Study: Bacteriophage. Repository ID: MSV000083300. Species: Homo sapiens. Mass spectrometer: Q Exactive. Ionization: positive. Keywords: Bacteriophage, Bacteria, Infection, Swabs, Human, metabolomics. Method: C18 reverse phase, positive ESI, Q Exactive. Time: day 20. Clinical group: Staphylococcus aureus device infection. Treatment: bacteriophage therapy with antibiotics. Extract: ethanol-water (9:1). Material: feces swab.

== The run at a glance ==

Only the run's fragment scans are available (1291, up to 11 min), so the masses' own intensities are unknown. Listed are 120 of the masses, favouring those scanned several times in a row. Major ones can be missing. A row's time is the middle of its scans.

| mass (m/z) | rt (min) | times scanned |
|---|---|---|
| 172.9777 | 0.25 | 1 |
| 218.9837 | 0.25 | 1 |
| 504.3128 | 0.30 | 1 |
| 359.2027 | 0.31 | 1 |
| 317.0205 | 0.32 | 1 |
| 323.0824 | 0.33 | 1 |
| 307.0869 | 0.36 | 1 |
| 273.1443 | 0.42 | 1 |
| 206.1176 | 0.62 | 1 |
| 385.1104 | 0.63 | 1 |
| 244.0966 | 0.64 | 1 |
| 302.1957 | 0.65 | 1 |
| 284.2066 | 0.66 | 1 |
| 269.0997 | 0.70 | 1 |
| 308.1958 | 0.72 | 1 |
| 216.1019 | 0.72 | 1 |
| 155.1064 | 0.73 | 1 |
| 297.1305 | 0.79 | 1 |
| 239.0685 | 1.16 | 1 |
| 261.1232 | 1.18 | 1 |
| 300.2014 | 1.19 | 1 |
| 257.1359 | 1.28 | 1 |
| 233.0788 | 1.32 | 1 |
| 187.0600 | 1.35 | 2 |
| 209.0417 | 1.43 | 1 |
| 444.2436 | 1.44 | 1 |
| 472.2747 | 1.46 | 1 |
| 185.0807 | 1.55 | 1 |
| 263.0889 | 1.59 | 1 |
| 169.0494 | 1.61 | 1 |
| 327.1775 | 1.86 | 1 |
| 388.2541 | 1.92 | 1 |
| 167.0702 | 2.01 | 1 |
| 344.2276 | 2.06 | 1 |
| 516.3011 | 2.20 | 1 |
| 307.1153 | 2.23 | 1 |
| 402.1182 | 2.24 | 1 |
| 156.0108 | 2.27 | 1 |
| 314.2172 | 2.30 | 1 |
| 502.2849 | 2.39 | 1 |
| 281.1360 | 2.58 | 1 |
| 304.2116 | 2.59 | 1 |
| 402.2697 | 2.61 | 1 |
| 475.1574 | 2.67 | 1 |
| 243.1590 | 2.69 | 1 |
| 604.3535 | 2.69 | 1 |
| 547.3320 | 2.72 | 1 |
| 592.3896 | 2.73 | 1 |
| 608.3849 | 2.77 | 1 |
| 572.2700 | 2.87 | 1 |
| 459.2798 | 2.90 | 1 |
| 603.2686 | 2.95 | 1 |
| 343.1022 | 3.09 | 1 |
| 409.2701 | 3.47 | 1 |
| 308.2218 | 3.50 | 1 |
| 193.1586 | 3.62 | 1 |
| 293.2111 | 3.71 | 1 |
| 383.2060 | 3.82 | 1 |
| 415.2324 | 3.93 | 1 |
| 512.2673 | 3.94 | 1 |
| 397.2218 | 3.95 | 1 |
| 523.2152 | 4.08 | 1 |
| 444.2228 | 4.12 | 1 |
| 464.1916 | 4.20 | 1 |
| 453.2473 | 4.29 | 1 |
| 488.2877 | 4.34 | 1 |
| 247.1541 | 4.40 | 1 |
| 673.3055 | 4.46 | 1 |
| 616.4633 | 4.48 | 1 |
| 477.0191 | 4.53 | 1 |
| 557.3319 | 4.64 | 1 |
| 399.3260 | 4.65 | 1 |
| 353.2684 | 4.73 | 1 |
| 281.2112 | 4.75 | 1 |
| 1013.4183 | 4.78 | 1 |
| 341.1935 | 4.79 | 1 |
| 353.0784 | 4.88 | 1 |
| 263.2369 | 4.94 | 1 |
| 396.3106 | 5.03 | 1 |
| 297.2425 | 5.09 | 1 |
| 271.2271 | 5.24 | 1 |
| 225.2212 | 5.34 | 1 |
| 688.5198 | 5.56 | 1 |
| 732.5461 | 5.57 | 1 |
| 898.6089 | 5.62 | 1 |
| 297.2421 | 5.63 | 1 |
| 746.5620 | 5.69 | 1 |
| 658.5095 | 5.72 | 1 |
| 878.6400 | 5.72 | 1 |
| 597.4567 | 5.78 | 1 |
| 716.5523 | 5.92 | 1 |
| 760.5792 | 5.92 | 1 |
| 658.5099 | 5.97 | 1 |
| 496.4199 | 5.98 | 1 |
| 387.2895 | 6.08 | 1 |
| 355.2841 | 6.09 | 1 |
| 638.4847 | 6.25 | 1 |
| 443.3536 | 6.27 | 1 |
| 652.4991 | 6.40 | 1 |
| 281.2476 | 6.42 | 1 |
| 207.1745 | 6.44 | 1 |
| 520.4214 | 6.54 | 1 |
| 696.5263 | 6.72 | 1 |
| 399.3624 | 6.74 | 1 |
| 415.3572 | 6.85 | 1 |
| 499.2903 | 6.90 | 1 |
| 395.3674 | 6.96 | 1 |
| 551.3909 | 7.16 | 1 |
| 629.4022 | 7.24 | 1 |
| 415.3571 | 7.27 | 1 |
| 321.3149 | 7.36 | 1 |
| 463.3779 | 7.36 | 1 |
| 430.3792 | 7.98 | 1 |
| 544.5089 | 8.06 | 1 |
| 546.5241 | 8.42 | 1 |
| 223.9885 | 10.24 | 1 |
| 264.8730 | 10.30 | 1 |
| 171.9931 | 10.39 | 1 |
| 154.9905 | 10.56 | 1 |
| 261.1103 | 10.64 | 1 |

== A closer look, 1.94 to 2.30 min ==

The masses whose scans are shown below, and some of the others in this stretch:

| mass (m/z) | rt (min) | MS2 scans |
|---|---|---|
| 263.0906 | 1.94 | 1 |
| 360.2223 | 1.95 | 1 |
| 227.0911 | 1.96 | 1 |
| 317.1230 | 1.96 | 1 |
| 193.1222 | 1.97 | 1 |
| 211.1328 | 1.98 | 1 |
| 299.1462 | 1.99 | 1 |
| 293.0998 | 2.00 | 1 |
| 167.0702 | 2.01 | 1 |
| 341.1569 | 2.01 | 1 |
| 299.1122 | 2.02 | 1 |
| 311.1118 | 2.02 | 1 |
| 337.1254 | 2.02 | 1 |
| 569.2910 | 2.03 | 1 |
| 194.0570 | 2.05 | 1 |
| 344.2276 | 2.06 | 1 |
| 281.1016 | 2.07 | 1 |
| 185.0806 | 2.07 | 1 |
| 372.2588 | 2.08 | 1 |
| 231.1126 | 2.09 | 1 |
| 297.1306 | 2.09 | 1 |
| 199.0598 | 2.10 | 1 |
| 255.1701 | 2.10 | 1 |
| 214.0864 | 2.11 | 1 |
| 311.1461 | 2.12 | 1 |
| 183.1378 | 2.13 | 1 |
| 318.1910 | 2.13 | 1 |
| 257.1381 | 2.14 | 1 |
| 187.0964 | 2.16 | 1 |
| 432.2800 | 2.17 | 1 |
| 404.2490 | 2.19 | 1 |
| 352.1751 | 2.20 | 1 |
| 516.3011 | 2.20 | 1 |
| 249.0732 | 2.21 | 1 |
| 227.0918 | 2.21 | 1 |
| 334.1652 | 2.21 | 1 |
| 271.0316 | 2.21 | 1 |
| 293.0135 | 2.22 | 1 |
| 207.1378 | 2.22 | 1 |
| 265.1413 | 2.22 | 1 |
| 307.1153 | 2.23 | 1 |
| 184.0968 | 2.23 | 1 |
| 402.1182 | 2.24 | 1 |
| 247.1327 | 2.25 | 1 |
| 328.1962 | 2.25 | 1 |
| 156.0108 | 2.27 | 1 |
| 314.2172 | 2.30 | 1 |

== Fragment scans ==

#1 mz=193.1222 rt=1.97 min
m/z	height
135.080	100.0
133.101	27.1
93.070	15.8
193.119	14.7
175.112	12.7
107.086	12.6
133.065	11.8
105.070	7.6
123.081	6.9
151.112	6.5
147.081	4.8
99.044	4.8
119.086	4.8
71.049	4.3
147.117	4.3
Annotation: Ion formula C12H17O2+; adduct and structure open.
Annotated peaks: 175.112 = C12H15O+ (loss of H2O) | 151.112 = C10H15O+ (loss of C2H2O) | 147.117 = C11H15+ (loss of CH2O2) | 147.081 = C10H11O+ (loss of C2H6O) | 135.080 = C9H11O+ (loss of C3H6O) | 133.101 = C10H13+ (loss of C2H4O2) | 133.065 = C9H9O+ (loss of C3H8O) | 123.081 = C8H11O+ (loss of C4H6O) | 119.086 = C9H11+ (loss of C3H6O2) | 107.086 = C8H11+ (loss of C4H6O2) | 105.070 = C8H9+ (loss of C4H8O2) | 99.044 = C5H7O2+ (loss of C7H10) | 93.070 = C7H9+ | 71.049 = C4H7O+

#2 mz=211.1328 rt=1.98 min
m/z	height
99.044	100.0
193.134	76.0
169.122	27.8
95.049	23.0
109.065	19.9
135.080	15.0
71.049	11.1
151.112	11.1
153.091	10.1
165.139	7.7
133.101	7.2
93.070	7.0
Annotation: Ion formula C12H19O3+; adduct and structure open.
Annotated peaks: 169.122 = C10H17O2+ (loss of C2H2O) | 153.091 = C9H13O2+ (loss of C3H6O) | 151.112 = C10H15O+ (loss of C2H4O2) | 135.080 = C9H11O+ (loss of C3H8O2) | 133.101 = C10H13+ (loss of C2H6O3) | 109.065 = C7H9O+ | 99.044 = C5H7O2+ | 95.049 = C6H7O+ | 93.070 = C7H9+ | 71.049 = C4H7O+

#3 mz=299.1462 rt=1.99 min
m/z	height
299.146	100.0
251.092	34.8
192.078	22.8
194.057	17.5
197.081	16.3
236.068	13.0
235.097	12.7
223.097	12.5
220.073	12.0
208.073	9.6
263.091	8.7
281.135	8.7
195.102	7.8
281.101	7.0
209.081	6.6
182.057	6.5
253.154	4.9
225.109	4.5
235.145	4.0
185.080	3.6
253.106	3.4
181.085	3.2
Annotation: Ion formula probably C13H24NaO6+. A better scan would help confirm this.

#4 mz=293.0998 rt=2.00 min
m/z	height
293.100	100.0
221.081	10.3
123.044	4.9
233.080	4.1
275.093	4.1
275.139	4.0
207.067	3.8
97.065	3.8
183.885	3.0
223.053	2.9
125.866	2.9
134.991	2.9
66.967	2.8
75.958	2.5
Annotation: Ion formula probably C13H18NaO6+.
Annotated peaks: 293.100 = C13H18NaO6+ precursor | 233.080 = C13H13O4+ | 221.081 = C12H13O4+ | 123.044 = C7H7O2+ | 97.065 = C6H9O+

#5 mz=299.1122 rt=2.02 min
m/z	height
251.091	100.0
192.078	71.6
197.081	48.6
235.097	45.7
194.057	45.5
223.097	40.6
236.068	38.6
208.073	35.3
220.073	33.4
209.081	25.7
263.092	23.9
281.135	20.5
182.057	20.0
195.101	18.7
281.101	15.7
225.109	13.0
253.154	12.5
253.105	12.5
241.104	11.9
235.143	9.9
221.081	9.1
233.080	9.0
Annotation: Ion formula C14H19O7+; adduct and structure open.
Annotated peaks: 281.101 = C14H17O6+ (loss of H2O) | 263.092 = C14H15O5+ (loss of 2 H2O) | 251.091 = C13H15O5+ (loss of CH4O2) | 236.068 = C12H12O5+• | 235.097 = C13H15O4+ (loss of CH2O2 + H2O) | 223.097 = C12H15O4+ (loss of C2H4O3) | 221.081 = C12H13O4+ (loss of C2H6O3) | 220.073 = C12H12O4+• | 209.081 = C11H13O4+ (loss of C3H6O3) | 208.073 = C11H12O4+• | 197.081 = C10H13O4+ | 195.101 = C11H15O3+ | 194.057 = C10H10O4+• | 192.078 = C11H12O3+• | 182.057 = C9H10O4+•

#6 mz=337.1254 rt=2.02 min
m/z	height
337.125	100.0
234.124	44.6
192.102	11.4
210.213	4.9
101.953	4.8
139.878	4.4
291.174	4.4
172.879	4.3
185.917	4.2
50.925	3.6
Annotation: Unknown.

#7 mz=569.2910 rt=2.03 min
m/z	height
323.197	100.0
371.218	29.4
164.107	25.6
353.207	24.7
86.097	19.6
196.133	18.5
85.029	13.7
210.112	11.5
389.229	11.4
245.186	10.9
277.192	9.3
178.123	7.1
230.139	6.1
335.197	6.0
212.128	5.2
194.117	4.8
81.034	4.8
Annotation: Neutral losses: C6H12O6 to 389.229, C12H20O10 to 245.186. Small ions: 164.107 C10H14NO+, 86.097 C5H12N+, 85.029 C4H5O2+. Possible markers: 86.097 (leucine or isoleucine immonium).

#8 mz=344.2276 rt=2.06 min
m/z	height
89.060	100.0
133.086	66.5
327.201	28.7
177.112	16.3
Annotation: C14H30O8, seen as [M+NH4]+; assigned to heptaethylene glycol, OCCOCCOCCOCCOCCOCCOCCO. Likely class: Organooxygen compounds.
Candidates for C14H30O8 [M+NH4]+, with the chance of each: heptaethylene glycol, OCCOCCOCCOCCOCCOCCOCCO: 96% | something else: 4%
Annotated peaks: 327.201 = C14H31O8+ (loss of NH3) | 177.112 = C8H17O4+ | 133.086 = C6H13O3+ | 89.060 = C4H9O2+

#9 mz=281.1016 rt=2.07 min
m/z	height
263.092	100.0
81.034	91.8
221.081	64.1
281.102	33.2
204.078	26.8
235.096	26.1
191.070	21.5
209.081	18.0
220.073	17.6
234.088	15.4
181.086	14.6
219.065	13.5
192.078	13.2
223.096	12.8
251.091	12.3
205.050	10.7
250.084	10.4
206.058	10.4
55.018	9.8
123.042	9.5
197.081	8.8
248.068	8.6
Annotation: Ion formula C14H17O6+; adduct and structure open.
Annotated peaks: 281.102 = C14H17O6+ precursor | 263.092 = C14H15O5+ (loss of H2O) | 251.091 = C13H15O5+ (loss of CH2O) | 250.084 = C13H14O5+• | 235.096 = C13H15O4+ (loss of CH2O2) | 234.088 = C13H14O4+• | 223.096 = C12H15O4+ (loss of C2H2O2) | 221.081 = C12H13O4+ (loss of C2H4O2) | 220.073 = C12H12O4+• | 219.065 = C12H11O4+ (loss of C2H6O2) | 209.081 = C11H13O4+ (loss of C3H4O2) | 206.058 = C11H10O4+• | 205.050 = C11H9O4+ (loss of C3H8O2) | 204.078 = C12H12O3+• | 197.081 = C10H13O4+ (loss of C4H4O2) | 192.078 = C11H12O3+• | 191.070 = C11H11O3+ (loss of C3H6O3) | 181.086 = C10H13O3+ | 81.034 = C5H5O+ | 55.018 = C3H3O+

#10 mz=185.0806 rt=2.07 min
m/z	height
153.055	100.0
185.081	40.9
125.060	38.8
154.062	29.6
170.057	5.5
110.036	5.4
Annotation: [M+H]+ of 3,4,5-Trimethoxyphenol (C9H12O4); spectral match. O(C)c1cc(O)cc(OC)c1OC Stereochemistry is not determined.
Annotated peaks: 185.081 = C9H13O4+ precursor | 154.062 = C8H10O3+• | 153.055 = C8H9O3+ (loss of CH4O) | 125.060 = C7H9O2+ (loss of C2H4O2)

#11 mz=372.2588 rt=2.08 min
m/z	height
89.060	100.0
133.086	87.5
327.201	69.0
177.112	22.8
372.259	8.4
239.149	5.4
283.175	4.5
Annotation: Likely formula C16H34O8 ([M+NH4]+, ion C16H38NO8+).
Candidates for C16H34O8 [M+NH4]+, with the chance of each: CCOCCOCCOCCOCCOCCOCCOCCO: 20% | something else: 80%
Annotated peaks: 372.259 = C16H38NO8+ precursor | 327.201 = C14H31O8+ (loss of C2H7N) | 283.175 = C12H27O7+ (loss of C4H11NO) | 239.149 = C10H23O6+ | 177.112 = C8H17O4+ | 133.086 = C6H13O3+ | 89.060 = C4H9O2+

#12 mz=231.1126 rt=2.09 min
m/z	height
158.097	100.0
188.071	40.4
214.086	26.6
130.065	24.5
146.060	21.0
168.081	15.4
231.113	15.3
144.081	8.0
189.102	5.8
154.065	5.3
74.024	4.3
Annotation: Putatively Tetrahydroharman-3-carboxylic acid (C13H14N2O2, [M+H]+): CC1NC(C(=O)O)Cc2c1[nH]c1ccccc21.
Annotated peaks: 231.113 = C13H15N2O2+ precursor | 214.086 = C13H12NO2+ (loss of NH3) | 188.071 = C11H10NO2+ (loss of C2H5N) | 168.081 = C12H10N+ (loss of CH5NO2) | 158.097 = C11H12N+ (loss of C2H3NO2) | 154.065 = C11H8N+ (loss of C2H7NO2) | 146.060 = C9H8NO+ (loss of C4H7NO) | 144.081 = C10H10N+ (loss of C3H5NO2) | 130.065 = C9H8N+ indolylmethyl (quinolinium) | 74.024 = C2H4NO2+

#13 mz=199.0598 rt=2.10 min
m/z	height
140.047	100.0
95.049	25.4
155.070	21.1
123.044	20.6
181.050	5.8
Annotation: [M+H]+, C9H10O5, COc1cc(C(=O)O)cc(OC)c1O, Syringic acid [level 2] No standard was run, so an isomer is possible.
Annotated peaks: 181.050 = C9H9O4+ (loss of H2O) | 155.070 = C8H11O3+ (loss of CO2) | 140.047 = C7H8O3+• | 123.044 = C7H7O2+ (loss of C2H4O3) | 95.049 = C6H7O+

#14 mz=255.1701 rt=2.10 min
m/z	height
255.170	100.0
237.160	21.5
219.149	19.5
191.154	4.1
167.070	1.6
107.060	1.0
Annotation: Likely formula C13H22N2O3 ([M+H]+, ion C13H23N2O3+).
Candidates for C13H22N2O3 [M+H]+, with the chance of each: O=C(O)CCCCCCCCC(O)c1cnc[nH]1 (in silico): 11% | something else: 89%
Annotated peaks: 255.170 = C13H23N2O3+ precursor | 237.160 = C13H21N2O2+ (loss of H2O) | 219.149 = C13H19N2O+ (loss of 2 H2O) | 191.154 = C12H19N2+ (loss of CH2O2 + H2O) | 167.070 = C9H11O3+ (loss of C4H12N2) | 107.060 = C6H7N2+

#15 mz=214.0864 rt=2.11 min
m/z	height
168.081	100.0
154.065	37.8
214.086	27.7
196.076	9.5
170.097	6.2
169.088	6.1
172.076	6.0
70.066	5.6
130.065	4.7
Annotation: Appears at about the same time as scan 12, and together they fit one molecule, C13H14N2O2, as [M+H]+ there and [M+H-NH3]+ here. The ion is then C13H12NO2+.
Annotated peaks: 214.086 = C13H12NO2+ precursor | 196.076 = C13H10NO+ (loss of H2O) | 172.076 = C11H10NO+ (loss of C2H2O) | 170.097 = C12H12N+ (loss of CO2) | 168.081 = C12H10N+ (loss of CH2O2) | 154.065 = C11H8N+ (loss of C2H4O2) | 130.065 = C9H8N+ (loss of C4H4O2)

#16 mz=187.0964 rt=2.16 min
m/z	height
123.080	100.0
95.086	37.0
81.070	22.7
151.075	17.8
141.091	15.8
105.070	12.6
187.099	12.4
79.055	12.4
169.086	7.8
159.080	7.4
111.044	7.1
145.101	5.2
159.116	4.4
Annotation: Likely formula C9H14O4 ([M+H]+, ion C9H15O4+).
Annotated peaks: 169.086 = C9H13O3+ (loss of H2O) | 151.075 = C9H11O2+ (loss of 2 H2O) | 141.091 = C8H13O2+ (loss of CH2O2) | 123.080 = C8H11O+ (loss of CH2O2 + H2O) | 111.044 = C6H7O2+ (loss of C3H8O2) | 105.070 = C8H9+ | 95.086 = C7H11+ (loss of C2H4O4) | 81.070 = C6H9+ | 79.055 = C6H7+

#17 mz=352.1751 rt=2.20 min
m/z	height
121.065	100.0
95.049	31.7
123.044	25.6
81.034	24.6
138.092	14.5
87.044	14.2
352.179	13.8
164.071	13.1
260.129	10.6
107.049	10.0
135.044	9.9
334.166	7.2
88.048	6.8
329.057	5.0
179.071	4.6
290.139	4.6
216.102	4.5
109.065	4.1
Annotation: Likely formula C18H25NO6 ([M+H]+, ion C18H26NO6+). Likely class: Phenols.
Candidates for C18H25NO6 [M+H]+, with the chance of each: CC(O)C(O)C(O)C(O)C=CC=CC(=O)NCCc1ccc(O)cc1 (in silico): 21% | something else: 79%
Annotated peaks: 352.179 = C18H26NO6+ precursor | 334.166 = C18H24NO5+ (loss of H2O) | 290.139 = C16H20NO4+ (loss of C2H6O2) | 260.129 = C15H18NO3+ (loss of C3H8O3) | 216.102 = C13H14NO2+ | 179.071 = C10H11O3+ | 164.071 = C9H10NO2+ | 138.092 = C8H12NO+ | 135.044 = C8H7O2+ | 123.044 = C7H7O2+ | 121.065 = C8H9O+ | 109.065 = C7H9O+ | 107.049 = C7H7O+ | 95.049 = C6H7O+ | 87.044 = C4H7O2+ | 81.034 = C5H5O+

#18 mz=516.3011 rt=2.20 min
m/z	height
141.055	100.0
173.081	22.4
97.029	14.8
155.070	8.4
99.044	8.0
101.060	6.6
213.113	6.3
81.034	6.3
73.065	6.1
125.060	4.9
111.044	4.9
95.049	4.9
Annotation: Small ions: 141.055 C7H9O3+, 101.060 C5H9O2+, 99.044 C5H7O2+, 97.029 C5H5O2+, 81.034 C5H5O+, 73.065 C4H9O+.

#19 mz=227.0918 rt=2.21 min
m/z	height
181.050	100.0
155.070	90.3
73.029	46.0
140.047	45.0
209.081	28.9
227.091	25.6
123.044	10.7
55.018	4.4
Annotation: Likely COc1cc(C(=O)CCO)cc(OC)c1O (C11H14O5, [M+H]+).
Candidates for C11H14O5 [M+H]+, with the chance of each: COc1cc(C(=O)CCO)cc(OC)c1O: 73% | something else: 27%
Annotated peaks: 227.091 = C11H15O5+ precursor | 209.081 = C11H13O4+ (loss of H2O) | 181.050 = C9H9O4+ (loss of C2H6O) | 155.070 = C8H11O3+ (loss of C3H4O2) | 140.047 = C7H8O3+• | 123.044 = C7H7O2+ | 73.029 = C3H5O2+ | 55.018 = C3H3O+

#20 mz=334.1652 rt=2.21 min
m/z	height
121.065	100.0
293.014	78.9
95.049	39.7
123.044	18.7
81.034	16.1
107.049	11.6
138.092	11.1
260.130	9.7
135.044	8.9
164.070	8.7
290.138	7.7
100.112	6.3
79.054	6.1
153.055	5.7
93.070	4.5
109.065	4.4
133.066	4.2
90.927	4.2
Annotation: Comes out with scan 17, and together they fit one molecule, C18H25NO6, as [M+H]+ there and [M+H-H2O]+ here. The ion is then C18H24NO5+.
Annotated peaks: 290.138 = C16H20NO4+ (loss of C2H4O) | 164.070 = C9H10NO2+ | 153.055 = C8H9O3+ | 138.092 = C8H12NO+ | 135.044 = C8H7O2+ | 133.066 = C9H9O+ | 123.044 = C7H7O2+ | 121.065 = C8H9O+ | 109.065 = C7H9O+ | 107.049 = C7H7O+ | 100.112 = C6H14N+ | 95.049 = C6H7O+ | 93.070 = C7H9+ | 81.034 = C5H5O+ | 79.054 = C6H7+

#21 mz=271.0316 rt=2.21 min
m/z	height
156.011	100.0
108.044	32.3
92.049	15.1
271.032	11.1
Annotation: [M+H]+ of sulfamethizole (C9H10N4O2S2); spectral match. Cc1nnc(NS(=O)(=O)c2ccc(N)cc2)s1.
Annotated peaks: 271.032 = C9H11N4O2S2+ precursor | 156.011 = C6H6NO2S+ | 108.044 = C6H6NO+ | 92.049 = C6H6N+

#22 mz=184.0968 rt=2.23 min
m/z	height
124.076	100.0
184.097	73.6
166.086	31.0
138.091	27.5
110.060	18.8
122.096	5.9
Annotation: Ion formula C9H14NO3+; adduct and structure open. Possibly formed in the source.
Annotated peaks: 184.097 = C9H14NO3+ precursor | 166.086 = C9H12NO2+ (loss of H2O) | 138.091 = C8H12NO+ (loss of CH2O2) | 124.076 = C7H10NO+ (loss of C2H4O2) | 122.096 = C8H12N+ (loss of CH2O3) | 110.060 = C6H8NO+ (loss of C3H6O2)

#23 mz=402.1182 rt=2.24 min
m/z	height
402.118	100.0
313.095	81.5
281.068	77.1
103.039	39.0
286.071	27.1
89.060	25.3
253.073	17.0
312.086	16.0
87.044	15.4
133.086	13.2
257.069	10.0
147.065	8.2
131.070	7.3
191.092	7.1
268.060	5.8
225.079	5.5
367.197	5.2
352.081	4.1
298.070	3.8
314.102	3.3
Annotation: Ion formula probably C20H20NO8+.
Annotated peaks: 402.118 = C20H20NO8+ precursor | 352.081 = C19H14NO6+ | 314.102 = C17H16NO5+ (loss of C3H4O3) | 313.095 = C17H15NO5+• | 312.086 = C17H14NO5+ (loss of C3H6O3) | 298.070 = C16H12NO5+ | 286.071 = C15H12NO5+ | 281.068 = C16H11NO4+• | 268.060 = C15H10NO4+ | 257.069 = C14H11NO4+• | 253.073 = C15H11NO3+• | 147.065 = C6H11O4+ | 133.086 = C6H13O3+ | 131.070 = C6H11O3+ | 103.039 = C4H7O3+ | 89.060 = C4H9O2+ | 87.044 = C4H7O2+

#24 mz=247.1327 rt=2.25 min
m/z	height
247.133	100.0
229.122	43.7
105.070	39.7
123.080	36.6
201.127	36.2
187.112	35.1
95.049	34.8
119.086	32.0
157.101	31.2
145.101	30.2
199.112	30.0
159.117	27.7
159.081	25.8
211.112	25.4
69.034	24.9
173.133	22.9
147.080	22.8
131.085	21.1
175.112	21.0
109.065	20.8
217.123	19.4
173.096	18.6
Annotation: Ion formula C15H19O3+; adduct and structure open. Likely class: Prenol lipids.
Annotated peaks: 247.133 = C15H19O3+ precursor | 229.122 = C15H17O2+ (loss of H2O) | 217.123 = C14H17O2+ (loss of CH2O) | 211.112 = C15H15O+ (loss of 2 H2O) | 201.127 = C14H17O+ (loss of CH2O2) | 199.112 = C14H15O+ (loss of CH4O2) | 187.112 = C13H15O+ (loss of C2H4O2) | 175.112 = C12H15O+ (loss of C3H4O2) | 173.133 = C13H17+ (loss of C2H2O3) | 173.096 = C12H13O+ (loss of C3H6O2) | 159.117 = C12H15+ (loss of C3H4O3) | 159.081 = C11H11O+ (loss of C4H8O2) | 157.101 = C12H13+ (loss of C3H6O3) | 147.080 = C10H11O+ | 145.101 = C11H13+ | 131.085 = C10H11+ | 123.080 = C8H11O+ | 119.086 = C9H11+ | 109.065 = C7H9O+ | 105.070 = C8H9+ | 95.049 = C6H7O+ | 69.034 = C4H5O+

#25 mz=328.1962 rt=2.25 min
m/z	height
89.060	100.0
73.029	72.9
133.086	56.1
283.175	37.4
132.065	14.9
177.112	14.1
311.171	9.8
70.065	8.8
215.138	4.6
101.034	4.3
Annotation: Ion formula C13H30NO8+; adduct and structure open. Likely class: Carboxylic acids and derivatives.
Annotated peaks: 311.171 = C13H27O8+ (loss of NH3) | 283.175 = C12H27O7+ (loss of CH3NO) | 177.112 = C8H17O4+ | 133.086 = C6H13O3+ | 89.060 = C4H9O2+ | 73.029 = C3H5O2+

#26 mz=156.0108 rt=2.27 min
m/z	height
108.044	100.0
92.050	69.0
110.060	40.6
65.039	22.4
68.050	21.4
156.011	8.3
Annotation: C6H7NO3S, seen as [M+H-H2O]+; assigned to Sulfanilic acid, Nc1ccc(S(=O)(=O)O)cc1.
Candidates for C6H7NO3S [M+H-H2O]+, with the chance of each: Sulfanilic acid, Nc1ccc(S(=O)(=O)O)cc1: 99% | something else: 1%
Annotated peaks: 156.011 = C6H6NO2S+ precursor | 108.044 = C6H6NO+ (loss of OS) | 92.050 = C6H6N+ (loss of O2S) | 68.050 = C4H6N+ (loss of C2O2S) | 65.039 = C5H5+ (loss of CHNO2S)

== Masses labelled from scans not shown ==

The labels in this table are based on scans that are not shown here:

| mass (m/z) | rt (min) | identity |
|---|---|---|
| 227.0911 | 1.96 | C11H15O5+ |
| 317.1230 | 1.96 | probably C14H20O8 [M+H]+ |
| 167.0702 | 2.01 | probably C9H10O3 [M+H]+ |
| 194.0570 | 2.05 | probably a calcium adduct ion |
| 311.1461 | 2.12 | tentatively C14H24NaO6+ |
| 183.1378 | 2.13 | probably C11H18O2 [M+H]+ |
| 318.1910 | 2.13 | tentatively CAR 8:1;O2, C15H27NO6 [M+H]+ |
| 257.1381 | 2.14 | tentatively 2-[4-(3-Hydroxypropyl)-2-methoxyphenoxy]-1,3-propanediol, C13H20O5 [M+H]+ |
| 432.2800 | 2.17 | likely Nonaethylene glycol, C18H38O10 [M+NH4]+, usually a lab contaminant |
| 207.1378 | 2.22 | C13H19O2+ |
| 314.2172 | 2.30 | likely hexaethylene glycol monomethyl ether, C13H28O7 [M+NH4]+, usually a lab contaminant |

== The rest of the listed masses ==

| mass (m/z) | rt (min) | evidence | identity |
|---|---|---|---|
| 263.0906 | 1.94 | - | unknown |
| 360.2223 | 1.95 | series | probably a PEG-type polymer or detergent, in a series with steps of C2H4O |
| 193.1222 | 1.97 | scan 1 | C12H17O2+ |
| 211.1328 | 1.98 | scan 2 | C12H19O3+ |
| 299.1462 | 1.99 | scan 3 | tentatively C13H24NaO6+ |
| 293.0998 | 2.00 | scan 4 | tentatively C13H18NaO6+ |
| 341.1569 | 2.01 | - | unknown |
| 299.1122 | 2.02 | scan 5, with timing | probably [M+H-H2O]+ of the molecule that gives 317.1230 (C14H20O8) |
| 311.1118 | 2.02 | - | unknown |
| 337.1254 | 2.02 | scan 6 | unknown |
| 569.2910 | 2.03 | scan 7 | unknown |
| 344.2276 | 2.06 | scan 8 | heptaethylene glycol, C14H30O8 [M+NH4]+, usually a lab contaminant |
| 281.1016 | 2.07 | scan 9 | C14H17O6+ |
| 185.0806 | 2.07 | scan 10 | putatively 3,4,5-Trimethoxyphenol, C9H12O4 [M+H]+ |
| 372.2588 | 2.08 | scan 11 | probably C16H34O8 [M+NH4]+, in a PEG-type series, so probably a contaminant |
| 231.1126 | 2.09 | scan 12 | putatively Tetrahydroharman-3-carboxylic acid, C13H14N2O2 [M+H]+ |
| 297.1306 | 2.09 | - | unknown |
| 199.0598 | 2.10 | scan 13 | putatively Syringic acid, C9H10O5 [M+H]+ |
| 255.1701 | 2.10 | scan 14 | probably C13H22N2O3 [M+H]+ |
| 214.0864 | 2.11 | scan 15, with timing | probably [M+H-NH3]+ of the molecule that gives 231.1126 (putatively Tetrahydroharman-3-carboxylic acid) |
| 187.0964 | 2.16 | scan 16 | probably C9H14O4 [M+H]+ |
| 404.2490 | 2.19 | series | probably a PEG-type polymer or detergent, in a series with steps of C2H4O |
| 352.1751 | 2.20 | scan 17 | probably C18H25NO6 [M+H]+ |
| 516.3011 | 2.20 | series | probably a PEG-type polymer or detergent, in a series with steps of C2H4O |
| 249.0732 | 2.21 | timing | probably [M+Na]+ of the molecule that gives 227.0918 (likely COc1cc(C(=O)CCO)cc(OC)c1O) |
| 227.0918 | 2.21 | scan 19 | likely COc1cc(C(=O)CCO)cc(OC)c1O, C11H14O5 [M+H]+ |
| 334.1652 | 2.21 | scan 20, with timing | probably [M+H-H2O]+ of the molecule that gives 352.1751 (C18H25NO6) |
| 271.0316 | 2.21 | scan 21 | putatively sulfamethizole, C9H10N4O2S2 [M+H]+, often an added standard |
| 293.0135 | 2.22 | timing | probably [M+Na]+ of the molecule that gives 271.0316 (putatively sulfamethizole), often an added standard |
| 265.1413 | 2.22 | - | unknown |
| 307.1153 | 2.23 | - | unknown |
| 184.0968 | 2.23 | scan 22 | C9H14NO3+ |
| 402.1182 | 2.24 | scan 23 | tentatively C20H20NO8+ |
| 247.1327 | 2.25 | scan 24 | C15H19O3+ |
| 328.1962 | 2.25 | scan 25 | C13H30NO8+ |
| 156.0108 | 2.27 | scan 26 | Sulfanilic acid, C6H7NO3S [M+H-H2O]+, usually a lab contaminant |

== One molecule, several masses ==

- At 1.96 min, 2 masses probably come from one molecule, C14H20O8: 317.1230 [M+H]+ and 299.1122 [M+H-H2O]+.
- At 2.09 min, 2 masses probably come from one molecule, putatively Tetrahydroharman-3-carboxylic acid (C13H14N2O2): 231.1126 [M+H]+ and 214.0864 [M+H-NH3]+.
- At 2.20 min, 2 masses probably come from one molecule, C18H25NO6: 352.1751 [M+H]+ and 334.1652 [M+H-H2O]+.
- At 2.21 min, 2 masses probably come from one molecule, likely COc1cc(C(=O)CCO)cc(OC)c1O (C11H14O5): 227.0918 [M+H]+ and 249.0732 [M+Na]+.
- At 2.21 min, 2 masses probably come from one molecule, putatively sulfamethizole (C9H10N4O2S2), often an added standard: 271.0316 [M+H]+ and 293.0135 [M+Na]+.